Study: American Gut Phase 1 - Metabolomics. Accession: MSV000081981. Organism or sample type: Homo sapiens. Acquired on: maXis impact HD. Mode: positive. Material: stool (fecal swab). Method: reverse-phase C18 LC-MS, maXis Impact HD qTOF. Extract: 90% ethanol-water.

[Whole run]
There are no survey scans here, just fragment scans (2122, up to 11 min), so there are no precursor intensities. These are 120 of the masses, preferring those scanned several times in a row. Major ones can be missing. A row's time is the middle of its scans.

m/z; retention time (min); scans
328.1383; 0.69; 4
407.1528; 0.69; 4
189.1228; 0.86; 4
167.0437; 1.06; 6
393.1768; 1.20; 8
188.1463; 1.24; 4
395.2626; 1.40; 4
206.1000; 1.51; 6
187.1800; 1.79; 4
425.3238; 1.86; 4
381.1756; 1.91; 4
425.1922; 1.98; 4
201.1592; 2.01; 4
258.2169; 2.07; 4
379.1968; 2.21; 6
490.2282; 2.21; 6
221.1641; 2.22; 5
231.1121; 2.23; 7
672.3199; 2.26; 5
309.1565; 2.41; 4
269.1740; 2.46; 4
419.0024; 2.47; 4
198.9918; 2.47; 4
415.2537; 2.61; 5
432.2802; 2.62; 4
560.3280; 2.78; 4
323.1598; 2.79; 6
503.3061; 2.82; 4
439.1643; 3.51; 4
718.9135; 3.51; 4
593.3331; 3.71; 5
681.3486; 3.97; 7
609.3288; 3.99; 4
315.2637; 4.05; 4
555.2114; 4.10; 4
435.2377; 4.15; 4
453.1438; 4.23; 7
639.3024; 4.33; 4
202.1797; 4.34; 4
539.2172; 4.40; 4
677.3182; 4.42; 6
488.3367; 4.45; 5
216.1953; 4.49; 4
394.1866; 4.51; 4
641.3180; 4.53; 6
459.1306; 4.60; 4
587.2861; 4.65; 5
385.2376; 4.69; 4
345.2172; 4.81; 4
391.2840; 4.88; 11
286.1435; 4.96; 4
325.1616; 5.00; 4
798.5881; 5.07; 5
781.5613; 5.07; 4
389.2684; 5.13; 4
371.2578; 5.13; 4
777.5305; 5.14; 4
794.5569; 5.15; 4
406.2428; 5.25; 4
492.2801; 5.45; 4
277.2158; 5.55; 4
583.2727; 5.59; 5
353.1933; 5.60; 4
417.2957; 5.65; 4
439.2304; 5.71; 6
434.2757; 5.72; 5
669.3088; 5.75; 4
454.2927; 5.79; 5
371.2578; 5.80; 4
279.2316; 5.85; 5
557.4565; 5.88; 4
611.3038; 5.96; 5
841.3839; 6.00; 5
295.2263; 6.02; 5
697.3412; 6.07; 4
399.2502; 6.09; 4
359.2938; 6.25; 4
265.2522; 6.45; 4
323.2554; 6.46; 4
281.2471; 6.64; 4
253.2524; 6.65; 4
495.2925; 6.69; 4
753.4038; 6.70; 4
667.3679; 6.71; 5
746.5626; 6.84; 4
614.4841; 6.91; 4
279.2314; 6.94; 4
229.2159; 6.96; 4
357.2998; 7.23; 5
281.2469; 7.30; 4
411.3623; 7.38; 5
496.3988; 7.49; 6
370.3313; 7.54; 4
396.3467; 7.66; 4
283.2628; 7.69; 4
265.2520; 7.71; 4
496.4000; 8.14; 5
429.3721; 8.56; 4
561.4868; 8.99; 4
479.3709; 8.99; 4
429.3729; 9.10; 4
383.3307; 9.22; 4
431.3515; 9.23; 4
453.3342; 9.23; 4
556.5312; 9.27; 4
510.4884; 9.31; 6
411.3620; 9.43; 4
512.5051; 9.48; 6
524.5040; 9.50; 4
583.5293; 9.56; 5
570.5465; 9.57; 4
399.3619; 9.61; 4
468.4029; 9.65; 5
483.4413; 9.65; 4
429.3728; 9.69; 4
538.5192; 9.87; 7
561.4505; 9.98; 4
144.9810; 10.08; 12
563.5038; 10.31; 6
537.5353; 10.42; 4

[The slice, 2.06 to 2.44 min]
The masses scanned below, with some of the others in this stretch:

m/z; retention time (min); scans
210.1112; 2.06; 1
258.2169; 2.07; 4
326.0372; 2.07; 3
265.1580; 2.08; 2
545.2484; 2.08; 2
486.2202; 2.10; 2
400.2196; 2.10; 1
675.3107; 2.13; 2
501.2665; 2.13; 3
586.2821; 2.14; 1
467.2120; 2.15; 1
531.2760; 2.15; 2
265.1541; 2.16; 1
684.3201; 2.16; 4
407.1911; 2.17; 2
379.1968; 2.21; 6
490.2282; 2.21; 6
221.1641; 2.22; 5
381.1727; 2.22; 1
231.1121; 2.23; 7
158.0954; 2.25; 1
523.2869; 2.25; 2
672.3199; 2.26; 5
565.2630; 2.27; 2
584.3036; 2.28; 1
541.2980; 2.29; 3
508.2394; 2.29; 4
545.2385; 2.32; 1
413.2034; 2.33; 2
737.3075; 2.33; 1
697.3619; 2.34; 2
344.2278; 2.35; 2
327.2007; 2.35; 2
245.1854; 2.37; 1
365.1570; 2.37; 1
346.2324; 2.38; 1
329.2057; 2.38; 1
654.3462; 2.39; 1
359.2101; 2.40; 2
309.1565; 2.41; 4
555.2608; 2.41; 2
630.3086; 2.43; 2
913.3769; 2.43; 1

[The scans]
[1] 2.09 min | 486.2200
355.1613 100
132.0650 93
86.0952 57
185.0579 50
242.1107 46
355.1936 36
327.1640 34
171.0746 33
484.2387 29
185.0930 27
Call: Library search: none. No confident formula. By mass alone: 132.0650 C5H10NO3+, 86.0952 C5H12N+.

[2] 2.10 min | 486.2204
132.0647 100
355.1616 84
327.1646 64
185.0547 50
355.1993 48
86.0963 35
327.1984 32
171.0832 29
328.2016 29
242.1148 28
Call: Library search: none. No confident formula. By mass alone: 132.0647 C5H10NO3+, 86.0963 C5H12N+.

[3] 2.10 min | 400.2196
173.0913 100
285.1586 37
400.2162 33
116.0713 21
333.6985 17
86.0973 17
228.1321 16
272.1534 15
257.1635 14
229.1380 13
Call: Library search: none. No confident formula. By mass alone: 116.0713 C5H10NO2+.

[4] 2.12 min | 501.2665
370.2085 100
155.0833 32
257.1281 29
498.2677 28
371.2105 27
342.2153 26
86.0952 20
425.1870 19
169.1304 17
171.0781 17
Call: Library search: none. No confident formula. By mass alone: 86.0952 C5H12N+.

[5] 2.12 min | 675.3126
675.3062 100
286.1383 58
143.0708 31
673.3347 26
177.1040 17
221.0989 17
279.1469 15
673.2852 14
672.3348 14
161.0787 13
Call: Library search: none. No confident formula.

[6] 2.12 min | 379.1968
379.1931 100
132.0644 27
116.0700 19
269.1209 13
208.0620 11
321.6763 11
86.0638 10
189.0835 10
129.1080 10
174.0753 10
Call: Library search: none. No confident formula. By mass alone: 132.0644 C5H10NO3+, 116.0700 C5H10NO2+.

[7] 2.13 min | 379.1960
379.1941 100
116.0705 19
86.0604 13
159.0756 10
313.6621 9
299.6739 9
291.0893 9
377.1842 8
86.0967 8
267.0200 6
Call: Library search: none. No confident formula. By mass alone: 159.0756 C6H11N2O3+, 116.0705 C5H10NO2+, 86.0967 C5H12N+, 86.0604 C4H8NO+.

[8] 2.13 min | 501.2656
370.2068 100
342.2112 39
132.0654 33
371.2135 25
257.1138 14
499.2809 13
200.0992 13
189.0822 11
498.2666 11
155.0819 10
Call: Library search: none. No confident formula. By mass alone: 132.0654 C5H10NO3+.

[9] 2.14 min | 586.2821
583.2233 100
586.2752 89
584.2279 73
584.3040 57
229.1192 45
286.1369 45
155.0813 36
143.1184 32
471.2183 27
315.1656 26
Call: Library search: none. No confident formula. By mass alone: 143.1184 C7H15N2O+.

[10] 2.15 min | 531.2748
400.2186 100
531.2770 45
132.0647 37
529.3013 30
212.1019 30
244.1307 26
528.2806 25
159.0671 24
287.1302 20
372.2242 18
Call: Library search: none. No confident formula. By mass alone: 132.0647 C5H10NO3+.

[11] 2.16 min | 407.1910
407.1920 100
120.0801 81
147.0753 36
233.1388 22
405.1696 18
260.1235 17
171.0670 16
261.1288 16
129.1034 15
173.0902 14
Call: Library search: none. No confident formula. By mass alone: 147.0753 C5H11N2O3+, 120.0801 C8H10N+.

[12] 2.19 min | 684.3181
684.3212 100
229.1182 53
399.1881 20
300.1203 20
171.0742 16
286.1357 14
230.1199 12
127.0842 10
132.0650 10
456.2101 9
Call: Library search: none. No confident formula. By mass alone: 132.0650 C5H10NO3+.

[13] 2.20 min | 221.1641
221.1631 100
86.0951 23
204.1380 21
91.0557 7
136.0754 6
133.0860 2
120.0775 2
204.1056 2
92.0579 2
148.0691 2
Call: Likely formula C13H20N2O ([M+H]+, ion C13H21N2O+). This scan alone may not settle the call. Estimated probability 0.84.
Peaks: 221.1631 C13H21N2O+ (precursor) | 204.1380 C13H18NO+ loss of NH3 | 136.0754 C8H10NO+ loss of C5H11N | 86.0951 C5H12N+ loss of C8H9NO
Chance of each structure for C13H20N2O [M+H]+: N-(5-aminopentyl)-2-phenylacetamide, NCCCCCNC(=O)Cc1ccccc1 (in silico): 0.07 | prilocaine, CCCNC(C)C(=O)Nc1ccccc1C: 0.04 | none of these: 0.89

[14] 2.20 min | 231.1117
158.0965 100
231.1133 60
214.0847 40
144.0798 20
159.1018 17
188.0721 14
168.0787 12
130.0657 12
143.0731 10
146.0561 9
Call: Likely Tetrahydroharman-3-carboxylic acid, CC1NC(C(=O)O)Cc2c1[nH]c1ccccc21 (C13H14N2O2, [M+H]+). Estimated probability 0.72. Class: Harmala alkaloids.
Peaks: 231.1133 C13H15N2O2+ (precursor) | 214.0847 C13H12NO2+ loss of NH3 | 158.0965 C11H12N+ loss of C2H3NO2 | 144.0798 C10H10N+ loss of C3H5NO2 | 130.0657 C9H8N+ indolylmethyl (quinolinium)
Chance of each structure for C13H14N2O2 [M+H]+: Tetrahydroharman-3-carboxylic acid, CC1NC(C(=O)O)Cc2c1[nH]c1ccccc21: 0.72 | none of these: 0.28

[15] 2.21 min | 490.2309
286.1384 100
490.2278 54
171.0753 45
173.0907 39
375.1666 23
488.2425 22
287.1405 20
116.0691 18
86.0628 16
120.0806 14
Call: Likely formula C23H31N5O7 ([M+H]+, ion C23H32N5O7+). Estimated probability 0.75. Class: Carboxylic acids and derivatives.
Peaks: 490.2278 C23H32N5O7+ (precursor) | 375.1666 C18H23N4O5+ loss of C5H9NO2 | 286.1384 C12H20N3O5+ | 173.0907 C7H13N2O3+ | 171.0753 C7H11N2O3+ | 120.0806 C8H10N+
Chance of each structure for C23H31N5O7 [M+H]+: Gly-Phe-Hyp-Gly-Pro, NCC(=O)NC(Cc1ccccc1)C(=O)N1CC(O)CC1C(=O)NCC(=O)N1CCCC1C(=O)O: 0.38 | none of these: 0.62

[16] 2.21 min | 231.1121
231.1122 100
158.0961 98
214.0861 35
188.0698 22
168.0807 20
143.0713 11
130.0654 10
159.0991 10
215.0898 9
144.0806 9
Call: Level 3: C13H14N2O2 | [M+H]+ | Tetrahydroharman-3-carboxylic acid or isomer | CC1NC(C(=O)O)Cc2c1[nH]c1ccccc21. (Alkaloids and derivatives > Harmala alkaloids).
Peaks: 231.1122 C13H15N2O2+ (precursor) | 214.0861 C13H12NO2+ loss of NH3 | 188.0698 C11H10NO2+ loss of C2H5N | 168.0807 C12H10N+ loss of CH5NO2 | 158.0961 C11H12N+ loss of C2H3NO2 | 144.0806 C10H10N+ loss of C3H5NO2 | 130.0654 C9H8N+ loss of C4H7NO2

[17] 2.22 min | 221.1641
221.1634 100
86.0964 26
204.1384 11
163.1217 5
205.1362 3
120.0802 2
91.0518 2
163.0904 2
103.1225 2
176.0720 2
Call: Likely formula C13H20N2O ([M+H]+, ion C13H21N2O+). Estimated probability 0.90.
Peaks: 221.1634 C13H21N2O+ (precursor) | 204.1384 C13H18NO+ loss of NH3 | 163.1217 C10H15N2+ loss of C3H6O | 120.0802 C8H10N+ loss of C5H11NO | 103.1225 C5H15N2+ loss of C8H6O | 86.0964 C5H12N+ loss of C8H9NO
Chance of each structure for C13H20N2O [M+H]+: N-(5-aminopentyl)-2-phenylacetamide, NCCCCCNC(=O)Cc1ccccc1 (in silico): 0.08 | prilocaine, CCCNC(C)C(=O)Nc1ccccc1C: 0.04 | none of these: 0.88

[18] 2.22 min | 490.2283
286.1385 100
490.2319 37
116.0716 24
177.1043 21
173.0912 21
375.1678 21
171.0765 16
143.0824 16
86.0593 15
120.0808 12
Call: Likely formula C23H31N5O7 ([M+H]+, ion C23H32N5O7+). Estimated probability 0.78. Class: Carboxylic acids and derivatives.
Peaks: 490.2319 C23H32N5O7+ (precursor) | 286.1385 C12H20N3O5+ | 173.0912 C7H13N2O3+ | 171.0765 C7H11N2O3+ | 120.0808 C8H10N+ | 86.0593 C4H8NO+
Chance of each structure for C23H31N5O7 [M+H]+: Gly-Phe-Hyp-Gly-Pro, NCC(=O)NC(Cc1ccccc1)C(=O)N1CC(O)CC1C(=O)NCC(=O)N1CCCC1C(=O)O: 0.43 | none of these: 0.57

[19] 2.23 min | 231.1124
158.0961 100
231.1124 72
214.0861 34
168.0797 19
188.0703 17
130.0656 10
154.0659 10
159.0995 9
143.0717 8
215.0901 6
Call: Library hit: Tetrahydroharman-3-carboxylic acid; C13H14N2O2; [M+H]+; O=C(O)C1Cc2c([nH]c3ccccc23)C(C)N1. Belongs to Alkaloids and derivatives / Harmala alkaloids.
Peaks: 231.1124 C13H15N2O2+ (precursor) | 214.0861 C13H12NO2+ loss of NH3 | 188.0703 C11H10NO2+ loss of C2H5N | 168.0797 C12H10N+ loss of CH5NO2 | 158.0961 C11H12N+ loss of C2H3NO2 | 130.0656 C9H8N+ indolylmethyl (quinolinium)

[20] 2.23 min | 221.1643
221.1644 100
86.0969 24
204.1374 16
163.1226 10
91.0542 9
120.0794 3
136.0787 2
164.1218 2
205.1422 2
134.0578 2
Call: Likely formula C13H20N2O ([M+H]+, ion C13H21N2O+). Estimated probability 0.91. Class: Benzene and substituted derivatives.
Peaks: 221.1644 C13H21N2O+ (precursor) | 204.1374 C13H18NO+ loss of NH3 | 163.1226 C10H15N2+ loss of C3H6O | 120.0794 C8H10N+ loss of C5H11NO | 91.0542 C7H7+ loss of C6H14N2O | 86.0969 C5H12N+ loss of C8H9NO
Chance of each structure for C13H20N2O [M+H]+: N-(5-aminopentyl)-2-phenylacetamide, NCCCCCNC(=O)Cc1ccccc1 (in silico): 0.23 | none of these: 0.77

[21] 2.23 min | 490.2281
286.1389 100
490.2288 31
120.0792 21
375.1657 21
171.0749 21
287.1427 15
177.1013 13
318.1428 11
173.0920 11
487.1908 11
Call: [M+H]+ of C23H31N5O7; a weak lead is Gly-Phe-Hyp-Gly-Pro, NCC(=O)NC(Cc1ccccc1)C(=O)N1CC(O)CC1C(=O)NCC(=O)N1CCCC1C(=O)O or something close to it. Estimated probability 0.68. Class: Carboxylic acids and derivatives.
Peaks: 490.2288 C23H32N5O7+ (precursor) | 375.1657 C18H23N4O5+ loss of C5H9NO2 | 318.1428 C16H20N3O4+ loss of C7H12N2O3 | 286.1389 C12H20N3O5+ | 177.1013 C10H13N2O+ | 173.0920 C7H13N2O3+

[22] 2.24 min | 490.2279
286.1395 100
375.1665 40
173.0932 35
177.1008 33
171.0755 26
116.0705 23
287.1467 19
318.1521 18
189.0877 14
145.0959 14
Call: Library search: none. No confident formula. Precursor loses C8H13NO5 to 287.1467. By mass alone: 171.0755 C7H11N2O3+, 145.0959 C6H13N2O2+, 116.0705 C5H10NO2+.

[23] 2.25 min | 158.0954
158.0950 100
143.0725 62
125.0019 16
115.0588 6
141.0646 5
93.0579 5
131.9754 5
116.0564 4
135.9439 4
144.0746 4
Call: Composition C11H12N+; not identified further. May be an in-source fragment. Estimated probability 0.99.
Peaks: 158.0950 C11H12N+ (precursor) | 143.0725 C10H9N+•

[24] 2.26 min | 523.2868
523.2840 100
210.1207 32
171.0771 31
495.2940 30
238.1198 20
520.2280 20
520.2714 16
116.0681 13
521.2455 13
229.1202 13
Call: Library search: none. No confident formula. Precursor loses CO to 495.2940.

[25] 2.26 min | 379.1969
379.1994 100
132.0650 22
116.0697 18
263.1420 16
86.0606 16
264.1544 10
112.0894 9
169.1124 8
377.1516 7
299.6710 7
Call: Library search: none. No confident formula. By mass alone: 132.0650 C5H10NO3+, 116.0697 C5H10NO2+, 86.0606 C4H8NO+.

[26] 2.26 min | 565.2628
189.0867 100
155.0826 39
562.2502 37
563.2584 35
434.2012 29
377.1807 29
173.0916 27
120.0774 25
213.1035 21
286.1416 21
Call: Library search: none. No confident formula.

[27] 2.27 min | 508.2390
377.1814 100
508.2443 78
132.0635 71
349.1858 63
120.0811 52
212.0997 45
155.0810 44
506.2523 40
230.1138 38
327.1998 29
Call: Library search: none. No confident formula. By mass alone: 120.0811 C8H10N+.

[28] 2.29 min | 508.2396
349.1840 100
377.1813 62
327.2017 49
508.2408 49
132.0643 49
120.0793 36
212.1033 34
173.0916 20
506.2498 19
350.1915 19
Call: Tentative composition C23H34N5O8+. This ion alone may not settle the call. Estimated probability 0.71.
Peaks: 508.2408 C23H34N5O8+ (precursor) | 377.1813 C18H25N4O5+ loss of C5H9NO3 | 350.1915 C14H28N3O7+ loss of C9H6N2O | 212.1033 C9H14N3O3+ | 173.0916 C7H13N2O3+ | 132.0643 C5H10NO3+ | 120.0793 C8H10N+

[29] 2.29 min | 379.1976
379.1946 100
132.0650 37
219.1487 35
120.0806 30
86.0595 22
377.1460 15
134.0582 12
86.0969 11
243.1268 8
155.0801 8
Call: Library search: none. No confident formula. By mass alone: 132.0650 C5H10NO3+, 120.0806 C8H10N+, 86.0969 C5H12N+, 86.0595 C4H8NO+.

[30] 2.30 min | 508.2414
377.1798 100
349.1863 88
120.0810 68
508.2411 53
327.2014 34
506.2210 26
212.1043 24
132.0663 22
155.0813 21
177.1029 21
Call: Tentative composition C23H34N5O8+. This ion alone may not settle the call. Estimated probability 0.52.
Peaks: 508.2411 C23H34N5O8+ (precursor) | 377.1798 C18H25N4O5+ loss of C5H9NO3 | 177.1029 C10H13N2O+ | 155.0813 C7H11N2O2+ | 132.0663 C5H10NO3+ | 120.0810 C8H10N+

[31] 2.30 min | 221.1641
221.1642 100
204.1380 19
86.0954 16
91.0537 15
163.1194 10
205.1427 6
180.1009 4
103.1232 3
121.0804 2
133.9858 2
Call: Likely formula C13H20N2O ([M+H]+, ion C13H21N2O+). Estimated probability 0.93. Class: Benzene and substituted derivatives.
Peaks: 221.1642 C13H21N2O+ (precursor) | 204.1380 C13H18NO+ loss of NH3 | 103.1232 C5H15N2+ loss of C8H6O | 91.0537 C7H7+ loss of C6H14N2O | 86.0954 C5H12N+ loss of C8H9NO

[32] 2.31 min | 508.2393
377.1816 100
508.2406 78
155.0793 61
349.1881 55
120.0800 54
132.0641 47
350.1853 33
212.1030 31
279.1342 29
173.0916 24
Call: Tentative composition C23H34N5O8+. This ion alone may not settle the call. Estimated probability 0.75.
Peaks: 508.2406 C23H34N5O8+ (precursor) | 377.1816 C18H25N4O5+ loss of C5H9NO3 | 350.1853 C21H24N3O2+ | 279.1342 C14H19N2O4+ | 212.1030 C9H14N3O3+ | 173.0916 C7H13N2O3+ | 155.0793 C5H9N5O+• | 120.0800 C8H10N+

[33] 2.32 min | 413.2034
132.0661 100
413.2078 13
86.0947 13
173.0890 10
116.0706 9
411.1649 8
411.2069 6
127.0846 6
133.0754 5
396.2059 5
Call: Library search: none. No confident formula. By mass alone: 133.0754 C8H9N2+, 116.0706 C5H10NO2+.

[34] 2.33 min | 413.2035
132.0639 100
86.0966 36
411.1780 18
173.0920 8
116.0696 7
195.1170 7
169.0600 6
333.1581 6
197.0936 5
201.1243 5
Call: Tentative composition C18H29N4O7+. This ion alone may not settle the call. Estimated probability 0.52.
Peaks: 195.1170 C15H15+ | 173.0920 C7H13N2O3+ | 169.0600 C7H9N2O3+ | 116.0696 C5H10NO2+ | 86.0966 C5H12N+

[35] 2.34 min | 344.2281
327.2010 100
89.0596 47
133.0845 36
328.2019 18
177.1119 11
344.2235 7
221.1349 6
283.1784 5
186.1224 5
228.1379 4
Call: Likely heptaethylene glycol, OCCOCCOCCOCCOCCOCCOCCO (C14H30O8, [M+NH4]+). Estimated probability 0.89. Class: Organooxygen compounds. This scan alone may not settle the call.
Peaks: 344.2235 C14H34NO8+ (precursor) | 327.2010 C14H31O8+ loss of NH3 | 177.1119 C8H17O4+ (*CCOCCOCCOCCO) | 133.0845 C6H13O3+ (*CCOCCOCCO) | 89.0596 C4H9O2+ (*CCOCCO)
Chance of each structure for C14H30O8 [M+NH4]+: heptaethylene glycol, OCCOCCOCCOCCOCCOCCOCCO: 0.89 | none of these: 0.11

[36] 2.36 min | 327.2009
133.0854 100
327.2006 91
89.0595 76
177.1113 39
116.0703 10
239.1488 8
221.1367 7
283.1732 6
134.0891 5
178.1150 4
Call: Appears at about the same time as scan 35, and the two masses fit one molecule, C14H30O8, as [M+NH4]+ there and [M+H]+ here. [M+H]+ of C14H30O8: heptaethylene glycol, OCCOCCOCCOCCOCCOCCOCCO. Estimated probability 0.96. Class: Organooxygen compounds.
Peaks: 327.2006 C14H31O8+ (precursor) | 283.1732 C12H27O7+ loss of C2H4O | 239.1488 C10H23O6+ (*OCCOCCOCCOCCOCCO) | 221.1367 C10H21O5+ (*CCOCCOCCOCCOCCO) | 177.1113 C8H17O4+ (*CCOCCOCCOCCO) | 133.0854 C6H13O3+ (*CCOCCOCCO) | 89.0595 C4H9O2+ (*CCOCCO)
Chance of each structure for C14H30O8 [M+H]+: heptaethylene glycol, OCCOCCOCCOCCOCCOCCOCCO: 0.96 | none of these: 0.04

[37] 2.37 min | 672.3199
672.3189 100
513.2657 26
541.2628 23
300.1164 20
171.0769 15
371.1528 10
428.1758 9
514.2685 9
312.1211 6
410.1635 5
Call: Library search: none. No confident formula.

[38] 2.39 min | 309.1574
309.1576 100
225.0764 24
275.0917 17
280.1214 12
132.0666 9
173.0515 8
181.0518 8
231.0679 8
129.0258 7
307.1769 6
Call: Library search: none. Candidate ion formulas, none certain: C19H21N2O2+, score 0.10.

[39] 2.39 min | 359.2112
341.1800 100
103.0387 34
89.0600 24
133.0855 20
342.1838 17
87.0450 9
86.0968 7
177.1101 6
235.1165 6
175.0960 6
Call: Likely magnesium adduct ion: MgC17H35O4S+. Estimated probability 0.81.

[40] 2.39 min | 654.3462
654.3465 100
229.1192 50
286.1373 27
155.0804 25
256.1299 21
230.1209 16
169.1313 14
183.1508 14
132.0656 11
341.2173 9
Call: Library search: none. No confident formula. By mass alone: 132.0656 C5H10NO3+.

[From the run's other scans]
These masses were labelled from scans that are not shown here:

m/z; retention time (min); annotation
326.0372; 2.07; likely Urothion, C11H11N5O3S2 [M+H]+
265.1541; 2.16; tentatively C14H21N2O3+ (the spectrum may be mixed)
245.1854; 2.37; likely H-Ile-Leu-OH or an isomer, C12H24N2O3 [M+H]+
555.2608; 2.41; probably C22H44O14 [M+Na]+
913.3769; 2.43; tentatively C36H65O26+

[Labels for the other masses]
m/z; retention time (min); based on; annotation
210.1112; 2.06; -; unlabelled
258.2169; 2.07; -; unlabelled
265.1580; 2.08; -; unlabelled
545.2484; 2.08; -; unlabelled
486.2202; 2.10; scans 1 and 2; unlabelled
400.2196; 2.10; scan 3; unlabelled
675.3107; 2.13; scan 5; unlabelled
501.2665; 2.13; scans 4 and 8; unlabelled
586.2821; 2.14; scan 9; unlabelled
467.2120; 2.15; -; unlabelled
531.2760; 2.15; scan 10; unlabelled
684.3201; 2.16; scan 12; unlabelled
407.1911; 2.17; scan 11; unlabelled
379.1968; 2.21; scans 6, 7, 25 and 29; unlabelled
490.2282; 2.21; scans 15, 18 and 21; tentatively Gly-Phe-Hyp-Gly-Pro or an isomer, C23H31N5O7 [M+H]+
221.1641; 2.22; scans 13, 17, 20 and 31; probably C13H20N2O [M+H]+
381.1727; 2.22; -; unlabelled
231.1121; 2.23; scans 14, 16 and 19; likely Tetrahydroharman-3-carboxylic acid, C13H14N2O2 [M+H]+
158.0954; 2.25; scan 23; C11H12N+
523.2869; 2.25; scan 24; unlabelled
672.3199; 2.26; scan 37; unlabelled
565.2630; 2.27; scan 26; unlabelled
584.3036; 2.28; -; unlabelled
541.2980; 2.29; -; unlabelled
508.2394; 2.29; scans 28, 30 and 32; tentatively C23H34N5O8+
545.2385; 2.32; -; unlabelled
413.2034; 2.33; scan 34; tentatively C18H29N4O7+
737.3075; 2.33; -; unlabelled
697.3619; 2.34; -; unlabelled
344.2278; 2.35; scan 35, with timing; probably [M+NH4]+ of the molecule that gives 327.2007 (heptaethylene glycol), usually a lab contaminant
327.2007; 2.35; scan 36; heptaethylene glycol, C14H30O8 [M+H]+, usually a lab contaminant
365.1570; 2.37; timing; probably [M+K]+ of the molecule that gives 327.2007 (heptaethylene glycol), usually a lab contaminant
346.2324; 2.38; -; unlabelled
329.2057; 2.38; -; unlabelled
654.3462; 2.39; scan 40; unlabelled
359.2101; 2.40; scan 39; probably a magnesium adduct ion
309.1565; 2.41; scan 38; unlabelled
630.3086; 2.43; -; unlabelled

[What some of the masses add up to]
- At 2.35 min, 3 masses probably come from one molecule, heptaethylene glycol (C14H30O8), usually a lab contaminant: 327.2007 [M+H]+, 344.2278 [M+NH4]+ and 365.1570 [M+K]+.